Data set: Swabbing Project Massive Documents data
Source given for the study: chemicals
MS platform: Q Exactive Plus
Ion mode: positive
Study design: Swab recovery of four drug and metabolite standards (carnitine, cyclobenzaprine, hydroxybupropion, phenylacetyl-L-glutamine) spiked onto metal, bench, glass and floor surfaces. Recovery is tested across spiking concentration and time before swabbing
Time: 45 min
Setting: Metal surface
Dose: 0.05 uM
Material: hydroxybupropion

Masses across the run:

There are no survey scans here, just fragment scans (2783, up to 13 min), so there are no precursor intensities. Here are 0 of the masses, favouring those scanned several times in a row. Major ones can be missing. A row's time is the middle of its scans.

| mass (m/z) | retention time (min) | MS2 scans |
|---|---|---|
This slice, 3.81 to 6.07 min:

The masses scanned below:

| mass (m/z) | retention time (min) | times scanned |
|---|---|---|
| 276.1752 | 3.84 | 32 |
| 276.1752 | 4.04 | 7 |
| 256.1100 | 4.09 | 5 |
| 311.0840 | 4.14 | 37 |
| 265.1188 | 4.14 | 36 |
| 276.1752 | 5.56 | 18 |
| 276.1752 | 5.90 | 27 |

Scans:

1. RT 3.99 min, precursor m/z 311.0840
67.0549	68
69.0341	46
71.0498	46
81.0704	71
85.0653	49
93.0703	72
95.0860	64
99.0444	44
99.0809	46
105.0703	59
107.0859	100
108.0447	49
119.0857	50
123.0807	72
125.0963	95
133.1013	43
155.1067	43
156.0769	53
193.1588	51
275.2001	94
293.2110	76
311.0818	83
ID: [M+H]+ of C12H14N4O4S; probably Sulfadimethoxine, COc1cc(NS(=O)(=O)c2ccc(N)cc2)nc(OC)n1 or a near isomer. This scan alone may not settle the call. Estimated probability 0.72.
Annotated peaks:
- 67.0549 C5H7+
- 69.0341 C4H5O+
- 71.0498 C4H7O+
- 81.0704 C6H9+
- 85.0653 C5H9O+
- 93.0703 C7H9+
- 95.0860 C7H11+
- 99.0444 C5H7O2+
- 99.0809 C6H11O+
- 105.0703 C8H9+
- 107.0859 C8H11+
- 108.0447 C6H6NO+
- 119.0857 C9H11+ loss of C3H4N4O4S
- 123.0807 C8H11O+ loss of C4H4N4O3S
- 125.0963 C8H13O+ loss of C4H2N4O3S
- 133.1013 C10H13+ loss of C2H2N4O4S
- 155.1067 C9H15O2+ loss of C3N4O2S
- 156.0769 C6H10N3O2+ loss of C6H5NO2S
- 311.0818 C12H15N4O4S+ (precursor)
Ranked candidates for C12H14N4O4S [M+H]+:
- 0.31 Sulfadimethoxine, COc1cc(NS(=O)(=O)c2ccc(N)cc2)nc(OC)n1
- 0.06 Sulfadoxine, COc1ncnc(NS(=O)(=O)c2ccc(N)cc2)c1OC
- 0.05 sulphamoprine, COc1cc(OC)nc(NS(=O)(=O)c2ccc(N)cc2)n1
- 0.58 something else

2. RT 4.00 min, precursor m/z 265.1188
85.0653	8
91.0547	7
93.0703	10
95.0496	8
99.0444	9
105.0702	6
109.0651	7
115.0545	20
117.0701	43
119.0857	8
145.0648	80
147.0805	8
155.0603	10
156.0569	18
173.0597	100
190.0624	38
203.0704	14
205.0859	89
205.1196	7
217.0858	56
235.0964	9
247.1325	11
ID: Likely formula C13H16N2O4 ([M+H]+, ion C13H17N2O4+). Estimated probability 0.75.
Annotated peaks:
- 85.0653 C5H9O+ loss of C8H8N2O3
- 91.0547 C7H7+ loss of C6H10N2O4
- 93.0703 C7H9+ loss of C6H8N2O4
- 95.0496 C6H7O+ loss of C7H10N2O3
- 99.0444 C5H7O2+ loss of C8H10N2O2
- 105.0702 C8H9+ loss of C5H8N2O4
- 109.0651 C7H9O+ loss of C6H8N2O3
- 115.0545 C9H7+ loss of C4H10N2O4
- 117.0701 C9H9+ loss of C4H8N2O4
- 119.0857 C9H11+ loss of C4H6N2O4
- 145.0648 C10H9O+ loss of C3H8N2O3
- 147.0805 C10H11O+ loss of C3H6N2O3
- 155.0603 C10H7N2+
- 156.0569 C11H8O+•
- 173.0597 C11H9O2+ loss of C2H8N2O2
- 190.0624 C11H10O3+•
- 203.0704 C12H11O3+ loss of CH6N2O
- 205.0859 C12H13O3+ loss of CH4N2O

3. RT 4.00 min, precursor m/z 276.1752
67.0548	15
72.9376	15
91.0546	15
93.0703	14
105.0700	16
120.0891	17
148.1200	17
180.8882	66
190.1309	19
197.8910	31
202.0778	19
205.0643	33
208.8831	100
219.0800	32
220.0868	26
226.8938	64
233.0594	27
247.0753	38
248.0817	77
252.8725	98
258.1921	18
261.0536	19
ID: Ion formula probably C20H22N+. This scan alone may not settle the call. Some main peaks are unassigned, so the spectrum may be mixed.

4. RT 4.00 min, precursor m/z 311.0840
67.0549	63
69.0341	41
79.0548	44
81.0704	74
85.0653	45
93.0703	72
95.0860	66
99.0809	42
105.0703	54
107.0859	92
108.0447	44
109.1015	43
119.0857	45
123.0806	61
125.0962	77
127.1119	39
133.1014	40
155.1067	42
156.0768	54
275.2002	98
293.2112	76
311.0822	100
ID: Ion formula probably C12H15N4O4S+. This scan alone may not settle the call. Estimated probability 0.76.
Annotated peaks:
- 67.0549 C5H7+
- 69.0341 C4H5O+
- 79.0548 C6H7+
- 81.0704 C6H9+
- 85.0653 C5H9O+
- 93.0703 C7H9+
- 95.0860 C7H11+
- 99.0809 C6H11O+
- 105.0703 C8H9+
- 107.0859 C8H11+
- 108.0447 C6H6NO+
- 109.1015 C8H13+
- 119.0857 C9H11+ loss of C3H4N4O4S
- 123.0806 C8H11O+ loss of C4H4N4O3S
- 125.0962 C8H13O+ loss of C4H2N4O3S
- 133.1014 C10H13+ loss of C2H2N4O4S
- 155.1067 C9H15O2+ loss of C3N4O2S
- 156.0768 C6H10N3O2+ loss of C6H5NO2S
- 311.0822 C12H15N4O4S+ (precursor)

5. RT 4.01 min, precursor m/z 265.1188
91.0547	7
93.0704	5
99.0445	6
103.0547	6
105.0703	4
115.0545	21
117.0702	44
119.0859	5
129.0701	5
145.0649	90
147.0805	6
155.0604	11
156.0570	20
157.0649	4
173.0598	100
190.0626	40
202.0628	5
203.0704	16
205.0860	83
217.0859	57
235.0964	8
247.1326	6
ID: Likely formula C13H16N2O4 ([M+H]+, ion C13H17N2O4+). Estimated probability 0.76.
Annotated peaks:
- 91.0547 C7H7+ loss of C6H10N2O4
- 93.0704 C7H9+ loss of C6H8N2O4
- 99.0445 C5H7O2+ loss of C8H10N2O2
- 103.0547 C8H7+ loss of C5H10N2O4
- 105.0703 C8H9+ loss of C5H8N2O4
- 115.0545 C9H7+ loss of C4H10N2O4
- 117.0702 C9H9+ loss of C4H8N2O4
- 119.0859 C9H11+ loss of C4H6N2O4
- 129.0701 C10H9+ loss of C3H8N2O4
- 145.0649 C10H9O+ loss of C3H8N2O3
- 147.0805 C10H11O+ loss of C3H6N2O3
- 155.0604 C10H7N2+
- 156.0570 C11H8O+•
- 157.0649 C11H9O+ loss of C2H8N2O3
- 173.0598 C11H9O2+ loss of C2H8N2O2
- 190.0626 C11H10O3+•
- 203.0704 C12H11O3+ loss of CH6N2O
- 205.0860 C12H13O3+ loss of CH4N2O

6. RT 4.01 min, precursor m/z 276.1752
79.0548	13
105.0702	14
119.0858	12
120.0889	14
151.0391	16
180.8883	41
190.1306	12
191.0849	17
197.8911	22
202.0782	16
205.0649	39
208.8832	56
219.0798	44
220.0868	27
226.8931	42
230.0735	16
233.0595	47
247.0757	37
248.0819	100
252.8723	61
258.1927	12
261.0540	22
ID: Ion formula probably C20H22N+. This scan alone may not settle the call. Some main peaks are unassigned, so the spectrum may be mixed.

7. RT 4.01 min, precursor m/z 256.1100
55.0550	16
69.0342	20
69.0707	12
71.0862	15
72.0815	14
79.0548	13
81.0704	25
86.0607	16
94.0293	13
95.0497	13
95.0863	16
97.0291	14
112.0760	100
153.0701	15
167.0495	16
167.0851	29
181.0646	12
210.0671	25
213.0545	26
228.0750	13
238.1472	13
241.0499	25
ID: Ion formula probably C13H19ClNO2+. This spectrum alone may not be enough to confirm it. Estimated probability 0.60.
Annotated peaks:
- 55.0550 C4H7+
- 69.0342 C4H5O+ loss of C9H14ClNO
- 69.0707 C5H9+ loss of C8H10ClNO2
- 71.0862 C5H11+ loss of C8H8ClNO2
- 72.0815 C4H10N+ loss of C9H9ClO2
- 79.0548 C6H7+ loss of C7H12ClNO2
- 81.0704 C6H9+ loss of C7H10ClNO2
- 86.0607 C4H8NO+ loss of C9H11ClO
- 94.0293 C5H4NO+ loss of C8H15ClO
- 95.0497 C6H7O+ loss of C7H12ClNO
- 95.0863 C7H11+ loss of C6H8ClNO2
- 97.0291 C5H5O2+ loss of C8H14ClN
- 112.0760 C6H10NO+ loss of C7H9ClO
- 167.0495 C9H10ClN+•
- 181.0646 C10H12ClN+•
- 210.0671 C11H13ClNO+ loss of C2H6O
- 213.0545 C10H12ClNO2+•
Ranked candidates for C13H18ClNO2 [M+H]+:
- 0.20 Radafaxine, CC1NC(C)(C)COC1(O)c1cccc(Cl)c1
- 0.03 hydroxybupropion, CC(NC(C)(C)CO)C(=O)c1cccc(Cl)c1
- 0.03 2-(4-chlorophenyl)-3,5,5-trimethylmorpholin-2-ol, CC1NC(C)(C)COC1(O)c1ccc(Cl)cc1
- 0.74 something else

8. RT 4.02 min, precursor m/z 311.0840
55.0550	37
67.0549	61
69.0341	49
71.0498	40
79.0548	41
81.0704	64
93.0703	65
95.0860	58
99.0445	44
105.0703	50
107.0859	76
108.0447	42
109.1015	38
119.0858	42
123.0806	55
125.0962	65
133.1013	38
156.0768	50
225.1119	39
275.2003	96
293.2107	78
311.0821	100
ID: Ion formula probably C12H15N4O4S+. This scan alone may not settle the call. Estimated probability 0.84.
Annotated peaks:
- 55.0550 C4H7+
- 67.0549 C5H7+
- 69.0341 C4H5O+
- 71.0498 C4H7O+
- 79.0548 C6H7+
- 81.0704 C6H9+
- 93.0703 C7H9+
- 95.0860 C7H11+
- 99.0445 C5H7O2+
- 105.0703 C8H9+
- 107.0859 C8H11+
- 108.0447 C6H6NO+
- 109.1015 C8H13+
- 119.0858 C9H11+ loss of C3H4N4O4S
- 123.0806 C8H11O+ loss of C4H4N4O3S
- 125.0962 C8H13O+ loss of C4H2N4O3S
- 133.1013 C10H13+ loss of C2H2N4O4S
- 156.0768 C6H10N3O2+ loss of C6H5NO2S
- 225.1119 C10H15N3O3+•
- 311.0821 C12H15N4O4S+ (precursor)

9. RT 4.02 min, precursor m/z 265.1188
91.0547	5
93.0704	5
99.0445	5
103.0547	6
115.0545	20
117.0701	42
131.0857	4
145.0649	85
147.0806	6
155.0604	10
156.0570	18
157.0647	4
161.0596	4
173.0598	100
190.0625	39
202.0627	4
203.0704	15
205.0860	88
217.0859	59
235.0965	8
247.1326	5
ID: Likely formula C13H16N2O4 ([M+H]+, ion C13H17N2O4+). Estimated probability 0.76.
Annotated peaks:
- 91.0547 C7H7+ loss of C6H10N2O4
- 93.0704 C7H9+ loss of C6H8N2O4
- 99.0445 C5H7O2+ loss of C8H10N2O2
- 103.0547 C8H7+ loss of C5H10N2O4
- 115.0545 C9H7+ loss of C4H10N2O4
- 117.0701 C9H9+ loss of C4H8N2O4
- 131.0857 C10H11+ loss of C3H6N2O4
- 145.0649 C10H9O+ loss of C3H8N2O3
- 147.0806 C10H11O+ loss of C3H6N2O3
- 155.0604 C10H7N2+
- 156.0570 C11H8O+•
- 157.0647 C11H9O+ loss of C2H8N2O3
- 161.0596 C10H9O2+ loss of C3H8N2O2
- 173.0598 C11H9O2+ loss of C2H8N2O2
- 190.0625 C11H10O3+•
- 203.0704 C12H11O3+ loss of CH6N2O
- 205.0860 C12H13O3+ loss of CH4N2O

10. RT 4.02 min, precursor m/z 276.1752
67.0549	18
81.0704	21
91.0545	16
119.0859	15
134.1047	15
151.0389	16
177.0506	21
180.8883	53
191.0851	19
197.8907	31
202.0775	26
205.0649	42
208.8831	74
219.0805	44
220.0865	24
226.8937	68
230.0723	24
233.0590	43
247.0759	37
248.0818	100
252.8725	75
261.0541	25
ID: Ion formula probably C20H22N+. This scan alone may not settle the call.

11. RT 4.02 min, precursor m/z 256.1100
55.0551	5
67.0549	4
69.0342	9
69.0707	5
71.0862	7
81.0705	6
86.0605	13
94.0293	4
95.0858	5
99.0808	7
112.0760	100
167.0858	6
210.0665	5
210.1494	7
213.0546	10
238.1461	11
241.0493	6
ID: Low-mass fragments fit 95.0858 C7H11+, 86.0605 C4H8NO+, 81.0705 C6H9+, 71.0862 C5H11+, 69.0707 C5H9+, 69.0342 C4H5O+. Ranked ion formulas (unconfirmed): C13H19ClNO2+ 0.14. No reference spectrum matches.

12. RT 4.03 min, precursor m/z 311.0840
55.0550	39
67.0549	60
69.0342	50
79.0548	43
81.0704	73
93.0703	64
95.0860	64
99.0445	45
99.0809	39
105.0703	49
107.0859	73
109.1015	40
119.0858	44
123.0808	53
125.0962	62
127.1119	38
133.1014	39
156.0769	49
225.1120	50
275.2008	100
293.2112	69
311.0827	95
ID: Ion formula probably C12H15N4O4S+. This scan alone may not settle the call. Estimated probability 0.81.
Annotated peaks:
- 55.0550 C4H7+
- 67.0549 C5H7+
- 69.0342 C4H5O+
- 79.0548 C6H7+
- 81.0704 C6H9+
- 93.0703 C7H9+
- 95.0860 C7H11+
- 99.0445 C5H7O2+
- 99.0809 C6H11O+
- 105.0703 C8H9+
- 107.0859 C8H11+
- 109.1015 C8H13+
- 119.0858 C9H11+ loss of C3H4N4O4S
- 123.0808 C8H11O+ loss of C4H4N4O3S
- 125.0962 C8H13O+ loss of C4H2N4O3S
- 133.1014 C10H13+ loss of C2H2N4O4S
- 156.0769 C6H10N3O2+ loss of C6H5NO2S
- 225.1120 C10H15N3O3+•
- 311.0827 C12H15N4O4S+ (precursor)

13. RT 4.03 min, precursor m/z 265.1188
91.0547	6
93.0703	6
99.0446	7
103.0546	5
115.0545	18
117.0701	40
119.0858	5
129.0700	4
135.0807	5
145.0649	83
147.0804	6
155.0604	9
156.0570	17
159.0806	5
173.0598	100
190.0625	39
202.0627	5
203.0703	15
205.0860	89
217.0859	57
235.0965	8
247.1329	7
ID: Likely formula C13H16N2O4 ([M+H]+, ion C13H17N2O4+). Estimated probability 0.76.
Annotated peaks:
- 91.0547 C7H7+ loss of C6H10N2O4
- 93.0703 C7H9+ loss of C6H8N2O4
- 99.0446 C5H7O2+ loss of C8H10N2O2
- 103.0546 C8H7+ loss of C5H10N2O4
- 115.0545 C9H7+ loss of C4H10N2O4
- 117.0701 C9H9+ loss of C4H8N2O4
- 119.0858 C9H11+ loss of C4H6N2O4
- 129.0700 C10H9+ loss of C3H8N2O4
- 135.0807 C9H11O+ loss of C4H6N2O3
- 145.0649 C10H9O+ loss of C3H8N2O3
- 147.0804 C10H11O+ loss of C3H6N2O3
- 155.0604 C10H7N2+
- 156.0570 C11H8O+•
- 159.0806 C11H11O+ loss of C2H6N2O3
- 173.0598 C11H9O2+ loss of C2H8N2O2
- 190.0625 C11H10O3+•
- 203.0703 C12H11O3+ loss of CH6N2O
- 205.0860 C12H13O3+ loss of CH4N2O

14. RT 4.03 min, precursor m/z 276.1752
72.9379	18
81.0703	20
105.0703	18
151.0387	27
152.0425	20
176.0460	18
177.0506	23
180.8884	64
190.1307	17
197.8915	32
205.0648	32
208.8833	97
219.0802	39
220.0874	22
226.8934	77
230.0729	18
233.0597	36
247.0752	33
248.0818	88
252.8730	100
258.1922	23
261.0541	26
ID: Ion formula probably C20H22N+. This scan alone may not settle the call. Some main peaks are unassigned, so the spectrum may be mixed.

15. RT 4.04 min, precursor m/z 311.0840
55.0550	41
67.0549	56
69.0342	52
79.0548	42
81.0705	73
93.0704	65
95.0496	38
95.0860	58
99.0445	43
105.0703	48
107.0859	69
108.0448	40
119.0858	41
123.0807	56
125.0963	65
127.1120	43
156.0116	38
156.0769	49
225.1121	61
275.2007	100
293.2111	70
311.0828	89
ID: Ion formula probably C12H15N4O4S+. This scan alone may not settle the call. Estimated probability 0.85.
Annotated peaks:
- 55.0550 C4H7+
- 67.0549 C5H7+
- 69.0342 C4H5O+
- 79.0548 C6H7+
- 81.0705 C6H9+
- 93.0704 C7H9+
- 95.0496 C6H7O+
- 95.0860 C7H11+
- 99.0445 C5H7O2+
- 105.0703 C8H9+
- 107.0859 C8H11+
- 108.0448 C6H6NO+
- 119.0858 C9H11+ loss of C3H4N4O4S
- 123.0807 C8H11O+ loss of C4H4N4O3S
- 125.0963 C8H13O+ loss of C4H2N4O3S
- 156.0116 C6H6NO2S+ loss of C6H9N3O2
- 156.0769 C6H10N3O2+ loss of C6H5NO2S
- 225.1121 C10H15N3O3+•
- 311.0828 C12H15N4O4S+ (precursor)

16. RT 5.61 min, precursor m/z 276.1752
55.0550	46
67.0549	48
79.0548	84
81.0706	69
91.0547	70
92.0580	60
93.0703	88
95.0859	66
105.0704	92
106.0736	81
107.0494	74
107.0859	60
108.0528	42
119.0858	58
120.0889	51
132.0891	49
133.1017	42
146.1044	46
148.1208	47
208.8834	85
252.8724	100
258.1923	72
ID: Ion formula probably C20H22N+. This scan alone may not settle the call.

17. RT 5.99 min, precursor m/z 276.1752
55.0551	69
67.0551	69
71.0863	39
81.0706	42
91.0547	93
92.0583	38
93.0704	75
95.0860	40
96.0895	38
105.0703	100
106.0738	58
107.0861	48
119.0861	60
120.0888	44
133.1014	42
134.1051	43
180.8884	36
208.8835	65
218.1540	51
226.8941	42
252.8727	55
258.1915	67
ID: Ion formula probably C20H22N+. This scan alone may not settle the call.

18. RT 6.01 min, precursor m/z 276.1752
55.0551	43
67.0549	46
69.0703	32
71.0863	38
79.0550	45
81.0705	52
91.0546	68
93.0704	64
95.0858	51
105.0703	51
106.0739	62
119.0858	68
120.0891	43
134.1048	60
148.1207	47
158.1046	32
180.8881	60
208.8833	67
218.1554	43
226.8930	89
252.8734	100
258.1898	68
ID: Ion formula probably C20H22N+. This scan alone may not settle the call.

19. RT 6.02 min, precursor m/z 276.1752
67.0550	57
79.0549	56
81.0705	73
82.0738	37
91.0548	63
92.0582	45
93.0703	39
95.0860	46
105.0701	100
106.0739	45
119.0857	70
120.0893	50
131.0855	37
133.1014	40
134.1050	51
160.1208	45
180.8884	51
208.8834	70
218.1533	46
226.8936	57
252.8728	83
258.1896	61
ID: Ion formula probably C20H22N+. This scan alone may not settle the call.

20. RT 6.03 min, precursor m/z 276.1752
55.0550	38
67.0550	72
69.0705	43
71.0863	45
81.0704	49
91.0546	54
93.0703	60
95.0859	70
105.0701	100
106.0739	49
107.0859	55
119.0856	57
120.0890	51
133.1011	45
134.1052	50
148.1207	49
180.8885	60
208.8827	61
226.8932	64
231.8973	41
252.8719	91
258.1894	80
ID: Ion formula probably C20H22N+. This scan alone may not settle the call.

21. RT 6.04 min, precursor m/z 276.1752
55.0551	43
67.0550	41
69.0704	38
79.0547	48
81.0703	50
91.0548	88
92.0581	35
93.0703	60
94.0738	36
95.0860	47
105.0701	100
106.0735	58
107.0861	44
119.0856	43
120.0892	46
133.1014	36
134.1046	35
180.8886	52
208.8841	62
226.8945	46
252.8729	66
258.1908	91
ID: Ion formula probably C20H22N+. This scan alone may not settle the call.

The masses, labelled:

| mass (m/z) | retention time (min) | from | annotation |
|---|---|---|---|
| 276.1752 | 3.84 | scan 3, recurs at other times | tentatively C20H22N+ (the spectrum may be mixed) (perhaps background, or a peak's tail) |
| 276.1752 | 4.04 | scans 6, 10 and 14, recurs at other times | tentatively C20H22N+ (the spectrum may be mixed) (perhaps background, or a peak's tail) |
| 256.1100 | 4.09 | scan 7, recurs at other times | tentatively C13H19ClNO2+ (perhaps background, or a peak's tail) |
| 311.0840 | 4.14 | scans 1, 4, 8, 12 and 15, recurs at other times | likely Sulfadimethoxine or an isomer, C12H14N4O4S [M+H]+, often an added standard (perhaps background, or a peak's tail) |
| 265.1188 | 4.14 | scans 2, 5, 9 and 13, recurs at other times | probably C13H16N2O4 [M+H]+ (perhaps background, or a peak's tail) |
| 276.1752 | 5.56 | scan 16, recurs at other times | tentatively C20H22N+ (perhaps background, or a peak's tail) |
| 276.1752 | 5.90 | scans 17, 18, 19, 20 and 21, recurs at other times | tentatively C20H22N+ (perhaps background, or a peak's tail) |